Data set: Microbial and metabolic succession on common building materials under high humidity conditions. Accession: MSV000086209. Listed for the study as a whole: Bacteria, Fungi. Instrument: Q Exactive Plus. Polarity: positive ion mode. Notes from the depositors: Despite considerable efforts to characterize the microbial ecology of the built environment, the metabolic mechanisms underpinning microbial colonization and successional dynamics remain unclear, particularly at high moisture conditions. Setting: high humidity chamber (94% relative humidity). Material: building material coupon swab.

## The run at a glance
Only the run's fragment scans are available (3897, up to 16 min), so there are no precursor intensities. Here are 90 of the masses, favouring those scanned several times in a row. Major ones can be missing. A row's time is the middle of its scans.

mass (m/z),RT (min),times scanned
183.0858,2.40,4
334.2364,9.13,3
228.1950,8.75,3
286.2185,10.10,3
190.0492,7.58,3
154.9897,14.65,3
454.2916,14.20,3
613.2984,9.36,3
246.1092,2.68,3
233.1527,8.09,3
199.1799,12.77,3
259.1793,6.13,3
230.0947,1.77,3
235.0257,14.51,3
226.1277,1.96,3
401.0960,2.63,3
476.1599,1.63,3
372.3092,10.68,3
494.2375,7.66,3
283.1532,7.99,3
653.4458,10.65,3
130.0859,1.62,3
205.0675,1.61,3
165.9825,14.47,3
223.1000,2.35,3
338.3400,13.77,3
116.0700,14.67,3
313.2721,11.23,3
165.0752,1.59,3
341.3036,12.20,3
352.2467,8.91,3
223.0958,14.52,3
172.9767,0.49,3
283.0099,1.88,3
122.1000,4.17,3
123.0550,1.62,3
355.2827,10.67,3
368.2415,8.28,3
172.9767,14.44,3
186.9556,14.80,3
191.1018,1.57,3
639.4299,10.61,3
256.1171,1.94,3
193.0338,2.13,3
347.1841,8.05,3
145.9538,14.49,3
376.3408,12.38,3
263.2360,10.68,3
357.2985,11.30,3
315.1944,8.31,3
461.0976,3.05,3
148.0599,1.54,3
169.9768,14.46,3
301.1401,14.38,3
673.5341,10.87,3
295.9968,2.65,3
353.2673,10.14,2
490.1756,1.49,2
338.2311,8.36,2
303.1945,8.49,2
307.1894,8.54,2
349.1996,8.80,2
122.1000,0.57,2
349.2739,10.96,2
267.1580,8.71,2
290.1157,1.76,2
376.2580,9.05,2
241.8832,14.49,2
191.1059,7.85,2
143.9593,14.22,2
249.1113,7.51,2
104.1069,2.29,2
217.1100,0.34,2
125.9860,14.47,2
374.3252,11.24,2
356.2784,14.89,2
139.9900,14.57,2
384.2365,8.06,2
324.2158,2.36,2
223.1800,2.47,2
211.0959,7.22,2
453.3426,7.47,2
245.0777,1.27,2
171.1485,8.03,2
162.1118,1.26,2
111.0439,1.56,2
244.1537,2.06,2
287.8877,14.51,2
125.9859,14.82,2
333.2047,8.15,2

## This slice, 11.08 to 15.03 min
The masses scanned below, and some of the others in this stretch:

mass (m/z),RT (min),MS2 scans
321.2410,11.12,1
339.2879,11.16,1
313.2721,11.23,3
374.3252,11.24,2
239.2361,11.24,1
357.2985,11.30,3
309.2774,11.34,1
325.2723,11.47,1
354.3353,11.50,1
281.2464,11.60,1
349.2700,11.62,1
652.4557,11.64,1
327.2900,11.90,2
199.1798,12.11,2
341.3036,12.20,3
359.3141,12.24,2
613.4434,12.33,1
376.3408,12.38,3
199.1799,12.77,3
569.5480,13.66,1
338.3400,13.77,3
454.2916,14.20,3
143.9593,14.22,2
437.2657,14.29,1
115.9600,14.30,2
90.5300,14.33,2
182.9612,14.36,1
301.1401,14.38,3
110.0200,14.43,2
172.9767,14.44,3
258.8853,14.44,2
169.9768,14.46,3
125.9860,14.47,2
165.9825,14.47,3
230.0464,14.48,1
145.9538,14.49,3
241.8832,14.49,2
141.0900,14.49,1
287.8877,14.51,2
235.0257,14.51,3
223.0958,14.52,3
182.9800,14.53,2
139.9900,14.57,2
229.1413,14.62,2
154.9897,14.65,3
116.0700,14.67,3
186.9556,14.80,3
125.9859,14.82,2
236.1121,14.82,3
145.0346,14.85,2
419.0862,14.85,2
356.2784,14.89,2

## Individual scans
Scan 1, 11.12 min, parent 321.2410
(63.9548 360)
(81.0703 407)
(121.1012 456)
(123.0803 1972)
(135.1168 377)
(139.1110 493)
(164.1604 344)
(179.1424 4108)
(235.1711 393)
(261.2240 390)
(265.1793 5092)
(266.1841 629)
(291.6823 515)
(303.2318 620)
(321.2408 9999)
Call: Ion formula C20H33O3+; adduct and structure open. Estimated probability 1.00.
Peak formulas, by exact mass: m/z 321.2408 C20H33O3+ (precursor); m/z 303.2318 C20H31O2+ (loss of H2O); m/z 265.1793 C16H25O3+ (loss of C4H8); m/z 179.1424 C12H19O+; m/z 139.1110 C9H15O+; m/z 135.1168 C10H15+; m/z 123.0803 C8H11O+; m/z 121.1012 C9H13+; m/z 81.0703 C6H9+

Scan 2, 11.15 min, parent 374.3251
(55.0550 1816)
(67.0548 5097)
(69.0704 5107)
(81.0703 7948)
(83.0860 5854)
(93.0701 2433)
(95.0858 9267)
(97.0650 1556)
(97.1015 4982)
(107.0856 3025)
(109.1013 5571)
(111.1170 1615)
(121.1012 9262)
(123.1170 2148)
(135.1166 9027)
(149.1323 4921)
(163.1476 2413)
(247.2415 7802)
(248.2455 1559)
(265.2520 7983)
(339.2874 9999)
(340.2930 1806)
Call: C21H40O4, seen as [M+NH4]+: MG 18:1.
Peak formulas, by exact mass: m/z 265.2520 C18H33O+; m/z 247.2415 C18H31+; m/z 163.1476 C12H19+; m/z 149.1323 C11H17+; m/z 135.1166 C10H15+; m/z 123.1170 C9H15+; m/z 121.1012 C9H13+; m/z 111.1170 C8H15+; m/z 109.1013 C8H13+; m/z 107.0856 C8H11+; m/z 97.1015 C7H13+; m/z 97.0650 C6H9O+; m/z 95.0858 C7H11+; m/z 93.0701 C7H9+; m/z 83.0860 C6H11+; m/z 81.0703 C6H9+

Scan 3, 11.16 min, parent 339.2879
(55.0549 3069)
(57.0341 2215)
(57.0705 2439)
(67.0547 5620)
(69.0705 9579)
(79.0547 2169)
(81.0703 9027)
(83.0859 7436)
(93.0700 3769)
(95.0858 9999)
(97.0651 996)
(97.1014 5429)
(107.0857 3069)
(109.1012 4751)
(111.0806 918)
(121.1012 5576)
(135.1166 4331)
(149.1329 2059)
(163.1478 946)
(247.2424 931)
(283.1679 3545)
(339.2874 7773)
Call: Comes out with scan 2, and together they fit one molecule, C21H40O4, as [M+NH4]+ there and [M+H-H2O]+ here. The ion is then C21H39O3+.
Peak formulas, by exact mass: m/z 339.2874 C21H39O3+ (precursor); m/z 247.2424 C18H31+ (loss of C3H8O3); m/z 163.1478 C12H19+; m/z 149.1329 C11H17+; m/z 135.1166 C10H15+; m/z 121.1012 C9H13+; m/z 111.0806 C7H11O+; m/z 109.1012 C8H13+; m/z 107.0857 C8H11+; m/z 97.1014 C7H13+; m/z 97.0651 C6H9O+; m/z 95.0858 C7H11+; m/z 93.0700 C7H9+; m/z 83.0859 C6H11+; m/z 81.0703 C6H9+; m/z 79.0547 C6H7+; m/z 69.0705 C5H9+; m/z 67.0547 C5H7+; m/z 57.0705 C4H9+; m/z 57.0341 C3H5O+; m/z 55.0549 C4H7+

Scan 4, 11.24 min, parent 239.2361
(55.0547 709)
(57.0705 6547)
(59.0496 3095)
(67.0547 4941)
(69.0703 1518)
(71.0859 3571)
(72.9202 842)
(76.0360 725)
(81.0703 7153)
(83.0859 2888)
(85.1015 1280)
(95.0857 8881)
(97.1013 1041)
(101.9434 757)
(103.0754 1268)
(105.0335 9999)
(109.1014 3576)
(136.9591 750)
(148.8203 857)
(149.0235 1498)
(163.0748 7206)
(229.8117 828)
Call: Ion formula C16H31O+; adduct and structure open. Estimated probability 1.00. Likely class: Fatty Acyls.
Peak formulas, by exact mass: m/z 109.1014 C8H13+; m/z 97.1013 C7H13+; m/z 95.0857 C7H11+; m/z 85.1015 C6H13+; m/z 83.0859 C6H11+; m/z 81.0703 C6H9+; m/z 71.0859 C5H11+; m/z 69.0703 C5H9+; m/z 67.0547 C5H7+; m/z 59.0496 C3H7O+; m/z 57.0705 C4H9+; m/z 55.0547 C4H7+

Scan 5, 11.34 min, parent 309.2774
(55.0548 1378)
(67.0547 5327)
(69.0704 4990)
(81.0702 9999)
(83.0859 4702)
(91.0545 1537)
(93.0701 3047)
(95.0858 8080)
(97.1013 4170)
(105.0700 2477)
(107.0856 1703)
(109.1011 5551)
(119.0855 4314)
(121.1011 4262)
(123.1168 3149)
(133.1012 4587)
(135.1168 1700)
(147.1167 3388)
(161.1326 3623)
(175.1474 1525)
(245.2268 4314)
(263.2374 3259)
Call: Ion formula C20H37O2+; adduct and structure open. Estimated probability 1.00. Likely class: Fatty Acyls.
Peak formulas, by exact mass: m/z 263.2374 C18H31O+ (loss of C2H6O); m/z 245.2268 C18H29+; m/z 161.1326 C12H17+; m/z 147.1167 C11H15+; m/z 135.1168 C10H15+; m/z 133.1012 C10H13+; m/z 123.1168 C9H15+; m/z 121.1011 C9H13+; m/z 119.0855 C9H11+; m/z 109.1011 C8H13+; m/z 107.0856 C8H11+; m/z 105.0700 C8H9+; m/z 97.1013 C7H13+; m/z 95.0858 C7H11+; m/z 93.0701 C7H9+; m/z 91.0545 C7H7+; m/z 83.0859 C6H11+; m/z 81.0702 C6H9+; m/z 69.0704 C5H9+; m/z 67.0547 C5H7+; m/z 55.0548 C4H7+

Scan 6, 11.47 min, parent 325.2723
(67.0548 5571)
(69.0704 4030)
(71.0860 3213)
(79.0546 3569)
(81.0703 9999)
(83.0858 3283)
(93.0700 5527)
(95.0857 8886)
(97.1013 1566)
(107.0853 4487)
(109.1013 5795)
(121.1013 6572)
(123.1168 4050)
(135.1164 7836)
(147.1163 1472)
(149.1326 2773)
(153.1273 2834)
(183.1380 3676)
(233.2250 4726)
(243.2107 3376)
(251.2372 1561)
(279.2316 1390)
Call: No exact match. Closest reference: 8-hydroxy-8-(3-octyloxiran-2-yl)octanoic acid, CCCCCCCCC1OC1C(O)CCCCCCC(=O)O ([M+H-H2O]+ 297.2424), shifted by +28.0313 (+C2H4). Ion formula C20H37O3+. Likely change: C2H4 more (chain two carbons longer, or two methyls). The scaffold is a hypothesis.
Peak formulas, by exact mass: m/z 279.2316 C18H31O2+ (loss of C2H6O); m/z 251.2372 C17H31O+ (loss of C3H6O2); m/z 243.2107 C18H27+; m/z 183.1380 C11H19O2+; m/z 153.1273 C10H17O+; m/z 149.1326 C11H17+; m/z 147.1163 C11H15+; m/z 135.1164 C10H15+; m/z 123.1168 C9H15+; m/z 121.1013 C9H13+; m/z 109.1013 C8H13+; m/z 107.0853 C8H11+; m/z 97.1013 C7H13+; m/z 95.0857 C7H11+; m/z 93.0700 C7H9+; m/z 83.0858 C6H11+; m/z 81.0703 C6H9+; m/z 79.0546 C6H7+; m/z 71.0860 C5H11+; m/z 69.0704 C5H9+; m/z 67.0548 C5H7+

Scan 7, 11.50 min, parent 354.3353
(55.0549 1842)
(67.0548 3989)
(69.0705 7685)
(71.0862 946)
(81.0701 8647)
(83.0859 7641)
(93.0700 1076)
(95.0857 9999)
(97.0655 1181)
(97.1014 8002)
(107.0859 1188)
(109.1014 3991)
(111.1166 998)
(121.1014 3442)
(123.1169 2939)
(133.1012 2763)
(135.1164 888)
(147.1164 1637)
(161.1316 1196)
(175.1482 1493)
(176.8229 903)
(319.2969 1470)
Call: Ion formula C22H44NO2+; adduct and structure open. Estimated probability 1.00.
Peak formulas, by exact mass: m/z 175.1482 C13H19+; m/z 161.1316 C12H17+; m/z 147.1164 C11H15+; m/z 135.1164 C10H15+; m/z 133.1012 C10H13+; m/z 123.1169 C9H15+; m/z 121.1014 C9H13+; m/z 111.1166 C8H15+; m/z 109.1014 C8H13+; m/z 107.0859 C8H11+; m/z 97.1014 C7H13+; m/z 97.0655 C6H9O+; m/z 95.0857 C7H11+; m/z 93.0700 C7H9+; m/z 83.0859 C6H11+; m/z 81.0701 C6H9+; m/z 71.0862 C5H11+; m/z 69.0705 C5H9+; m/z 67.0548 C5H7+; m/z 55.0549 C4H7+

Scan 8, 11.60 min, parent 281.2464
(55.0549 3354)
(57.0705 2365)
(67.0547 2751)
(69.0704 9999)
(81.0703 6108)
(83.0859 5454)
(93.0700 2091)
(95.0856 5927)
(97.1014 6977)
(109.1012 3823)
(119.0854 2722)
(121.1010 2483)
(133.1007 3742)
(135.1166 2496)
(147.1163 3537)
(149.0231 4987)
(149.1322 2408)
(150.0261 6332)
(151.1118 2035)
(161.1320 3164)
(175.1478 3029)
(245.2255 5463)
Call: Ion formula C18H33O2+; adduct and structure open. Estimated probability 1.00. Likely class: Fatty Acyls.
Peak formulas, by exact mass: m/z 245.2255 C18H29+ (loss of 2 H2O); m/z 151.1118 C10H15O+; m/z 149.1322 C11H17+; m/z 147.1163 C11H15+; m/z 135.1166 C10H15+; m/z 133.1007 C10H13+; m/z 121.1010 C9H13+; m/z 119.0854 C9H11+; m/z 109.1012 C8H13+; m/z 97.1014 C7H13+; m/z 95.0856 C7H11+; m/z 93.0700 C7H9+; m/z 83.0859 C6H11+; m/z 81.0703 C6H9+; m/z 69.0704 C5H9+; m/z 67.0547 C5H7+; m/z 57.0705 C4H9+; m/z 55.0549 C4H7+

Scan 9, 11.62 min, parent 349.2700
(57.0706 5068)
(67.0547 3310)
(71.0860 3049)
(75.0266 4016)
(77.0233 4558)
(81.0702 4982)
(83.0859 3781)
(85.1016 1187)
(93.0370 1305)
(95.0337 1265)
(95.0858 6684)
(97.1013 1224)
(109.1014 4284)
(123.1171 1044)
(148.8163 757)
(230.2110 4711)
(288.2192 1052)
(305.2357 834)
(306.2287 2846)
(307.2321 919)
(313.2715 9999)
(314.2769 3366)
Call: By mass alone: 123.1171 C9H15+, 109.1014 C8H13+, 97.1013 C7H13+, 95.0858 C7H11+, 85.1016 C6H13+, 83.0859 C6H11+, 81.0702 C6H9+, 77.0233 C2H5O3+, 71.0860 C5H11+, 67.0547 C5H7+, 57.0706 C4H9+. Formula: undetermined. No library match.

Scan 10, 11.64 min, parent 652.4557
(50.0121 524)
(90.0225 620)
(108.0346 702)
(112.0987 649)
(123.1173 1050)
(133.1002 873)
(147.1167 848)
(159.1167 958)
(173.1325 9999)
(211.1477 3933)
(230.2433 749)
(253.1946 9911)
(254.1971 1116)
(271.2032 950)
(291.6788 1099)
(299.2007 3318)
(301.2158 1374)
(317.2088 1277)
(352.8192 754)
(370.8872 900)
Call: Likely formula C40H58O6 ([M+NH4]+, ion C40H62NO6+). Estimated probability 0.96.
Peak formulas, by exact mass: m/z 301.2158 C20H29O2+; m/z 299.2007 C20H27O2+; m/z 253.1946 C19H25+; m/z 211.1477 C16H19+; m/z 173.1325 C13H17+; m/z 159.1167 C12H15+; m/z 147.1167 C11H15+; m/z 133.1002 C10H13+; m/z 123.1173 C9H15+

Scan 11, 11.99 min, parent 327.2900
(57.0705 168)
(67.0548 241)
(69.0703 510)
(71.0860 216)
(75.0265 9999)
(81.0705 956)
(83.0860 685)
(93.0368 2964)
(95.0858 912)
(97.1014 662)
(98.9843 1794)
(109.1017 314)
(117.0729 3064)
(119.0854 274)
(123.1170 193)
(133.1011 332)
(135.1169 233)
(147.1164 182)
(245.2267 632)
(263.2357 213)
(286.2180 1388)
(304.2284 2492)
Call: By mass alone: 97.1014 C7H13+, 95.0858 C7H11+, 83.0860 C6H11+, 81.0705 C6H9+, 69.0703 C5H9+. Formula: undetermined. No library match.

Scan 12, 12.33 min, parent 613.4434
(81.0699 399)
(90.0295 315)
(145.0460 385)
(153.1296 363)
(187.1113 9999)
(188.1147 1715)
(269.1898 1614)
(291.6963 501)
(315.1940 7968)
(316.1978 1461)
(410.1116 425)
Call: Ion formula C38H61O6+; adduct and structure open. Estimated probability 0.96.
Peak formulas, by exact mass: m/z 315.1940 C20H27O3+; m/z 269.1898 C19H25O+; m/z 187.1113 C13H15O+

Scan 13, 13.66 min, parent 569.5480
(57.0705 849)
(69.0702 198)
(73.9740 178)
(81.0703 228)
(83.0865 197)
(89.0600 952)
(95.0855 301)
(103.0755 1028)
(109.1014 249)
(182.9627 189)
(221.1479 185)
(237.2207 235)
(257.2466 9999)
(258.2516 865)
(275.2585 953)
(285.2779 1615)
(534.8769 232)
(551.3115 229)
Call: Ion formula C36H73O4+; adduct and structure open. Estimated probability 0.99. Likely class: Fatty Acyls.
Peak formulas, by exact mass: m/z 285.2779 C18H37O2+; m/z 275.2585 C16H35O3+; m/z 257.2466 C16H33O2+; m/z 103.0755 C5H11O2+; m/z 57.0705 C4H9+

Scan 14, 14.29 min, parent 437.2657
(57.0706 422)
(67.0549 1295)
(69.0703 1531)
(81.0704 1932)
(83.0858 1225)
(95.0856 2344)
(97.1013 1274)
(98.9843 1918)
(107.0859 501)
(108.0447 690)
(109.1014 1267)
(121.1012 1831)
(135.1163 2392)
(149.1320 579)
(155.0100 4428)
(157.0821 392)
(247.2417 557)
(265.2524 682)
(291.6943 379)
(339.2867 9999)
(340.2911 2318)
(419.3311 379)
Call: Ion formula C21H42O7P+; adduct and structure open. Estimated probability 1.00. Likely class: Glycerophospholipids.
Peak formulas, by exact mass: m/z 265.2524 C18H33O+; m/z 247.2417 C18H31+; m/z 155.0100 C3H8O5P+; m/z 149.1320 C11H17+; m/z 135.1163 C10H15+; m/z 121.1012 C9H13+; m/z 109.1014 C8H13+; m/z 107.0859 C8H11+; m/z 98.9843 H4O4P+; m/z 97.1013 C7H13+; m/z 95.0856 C7H11+; m/z 83.0858 C6H11+; m/z 81.0704 C6H9+; m/z 69.0703 C5H9+; m/z 67.0549 C5H7+; m/z 57.0706 C4H9+

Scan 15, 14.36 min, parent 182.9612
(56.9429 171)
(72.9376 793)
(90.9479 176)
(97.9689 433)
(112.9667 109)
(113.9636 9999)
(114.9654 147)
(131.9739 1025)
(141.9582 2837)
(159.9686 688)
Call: Reads as inorganic or metal-containing ion. Estimated probability 0.80.

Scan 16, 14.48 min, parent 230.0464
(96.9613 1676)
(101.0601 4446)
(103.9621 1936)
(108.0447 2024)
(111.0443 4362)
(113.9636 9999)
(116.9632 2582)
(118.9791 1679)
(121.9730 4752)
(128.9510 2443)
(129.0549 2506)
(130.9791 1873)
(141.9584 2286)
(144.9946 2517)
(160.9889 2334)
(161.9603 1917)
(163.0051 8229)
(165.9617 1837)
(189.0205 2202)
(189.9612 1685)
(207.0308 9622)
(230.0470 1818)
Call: Reads as iron adduct ion (FeC8H16NO3+). Estimated probability 0.66.

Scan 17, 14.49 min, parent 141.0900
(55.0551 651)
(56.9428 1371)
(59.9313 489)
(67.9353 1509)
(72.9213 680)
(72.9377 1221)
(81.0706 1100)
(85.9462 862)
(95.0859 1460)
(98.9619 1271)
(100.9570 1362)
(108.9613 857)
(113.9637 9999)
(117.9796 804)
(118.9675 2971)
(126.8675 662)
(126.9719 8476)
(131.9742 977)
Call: Best ion formula, uncertain: C8H13O2+. Possibly formed in the source. Some main peaks are unassigned, so the spectrum may be mixed.

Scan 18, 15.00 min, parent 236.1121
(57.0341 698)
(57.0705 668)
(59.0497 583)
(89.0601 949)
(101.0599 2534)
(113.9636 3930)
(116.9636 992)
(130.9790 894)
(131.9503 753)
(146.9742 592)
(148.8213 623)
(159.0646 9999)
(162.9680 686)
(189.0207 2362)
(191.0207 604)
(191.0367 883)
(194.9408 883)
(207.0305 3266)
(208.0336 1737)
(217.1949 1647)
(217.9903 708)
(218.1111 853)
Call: [M+NH4]+ of C9H14O6; probably triacetin, CC(=O)OCC(COC(C)=O)OC(C)=O or a near isomer.

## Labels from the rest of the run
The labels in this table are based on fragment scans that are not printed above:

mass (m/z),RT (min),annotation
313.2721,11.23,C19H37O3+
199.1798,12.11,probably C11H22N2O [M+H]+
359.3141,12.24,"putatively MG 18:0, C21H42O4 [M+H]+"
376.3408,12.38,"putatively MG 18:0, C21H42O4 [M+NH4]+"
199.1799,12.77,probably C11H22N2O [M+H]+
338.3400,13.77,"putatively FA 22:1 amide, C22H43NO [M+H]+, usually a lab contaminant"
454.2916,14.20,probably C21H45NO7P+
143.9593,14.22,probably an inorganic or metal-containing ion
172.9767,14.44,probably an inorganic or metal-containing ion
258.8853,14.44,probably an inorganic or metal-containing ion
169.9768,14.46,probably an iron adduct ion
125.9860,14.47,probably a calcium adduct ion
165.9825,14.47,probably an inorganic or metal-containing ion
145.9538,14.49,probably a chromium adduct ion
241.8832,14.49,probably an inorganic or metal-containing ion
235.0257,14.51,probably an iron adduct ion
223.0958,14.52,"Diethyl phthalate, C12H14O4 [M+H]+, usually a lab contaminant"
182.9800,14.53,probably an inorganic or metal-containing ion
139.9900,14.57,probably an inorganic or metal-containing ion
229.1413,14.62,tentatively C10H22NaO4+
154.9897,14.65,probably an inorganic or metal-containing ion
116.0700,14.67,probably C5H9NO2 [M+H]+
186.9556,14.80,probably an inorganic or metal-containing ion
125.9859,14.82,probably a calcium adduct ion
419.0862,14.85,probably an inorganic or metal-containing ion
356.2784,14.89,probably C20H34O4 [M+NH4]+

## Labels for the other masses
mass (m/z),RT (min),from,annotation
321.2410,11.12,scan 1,C20H33O3+
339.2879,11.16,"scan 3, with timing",probably [M+H-H2O]+ of the molecule that gives 374.3252 (putatively MG 18:1)
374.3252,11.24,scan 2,"putatively MG 18:1, C21H40O4 [M+NH4]+"
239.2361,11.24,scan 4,C16H31O+
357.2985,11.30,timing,probably [M+H]+ of the molecule that gives 374.3252 (putatively MG 18:1)
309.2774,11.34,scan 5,C20H37O2+
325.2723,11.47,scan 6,C20H37O3+
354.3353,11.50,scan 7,C22H44NO2+
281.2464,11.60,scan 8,C18H33O2+
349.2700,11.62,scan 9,unknown
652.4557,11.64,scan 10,probably C40H58O6 [M+NH4]+
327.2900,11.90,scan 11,unknown
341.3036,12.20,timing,probably [M+H-H2O]+ of the molecule that gives 359.3141 (putatively MG 18:0)
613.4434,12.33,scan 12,C38H61O6+
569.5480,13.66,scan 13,C36H73O4+
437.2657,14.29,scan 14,C21H42O7P+
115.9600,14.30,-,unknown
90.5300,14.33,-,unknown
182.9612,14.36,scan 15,probably an inorganic or metal-containing ion
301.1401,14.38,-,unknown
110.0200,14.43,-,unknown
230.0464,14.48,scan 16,probably an iron adduct ion
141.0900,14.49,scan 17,tentatively C8H13O2+ (the spectrum may be mixed)
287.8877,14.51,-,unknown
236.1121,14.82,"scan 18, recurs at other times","likely triacetin or an isomer, C9H14O6 [M+NH4]+ (perhaps background, or a peak's tail)"
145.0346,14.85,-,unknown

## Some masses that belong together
- At 11.24 min, 3 masses probably come from one molecule, putatively MG 18:1 (C21H40O4): 374.3252 [M+NH4]+, 357.2985 [M+H]+ and 339.2879 [M+H-H2O]+.
- At 12.24 min, 2 masses probably come from one molecule, putatively MG 18:0 (C21H42O4): 359.3141 [M+H]+ and 341.3036 [M+H-H2O]+.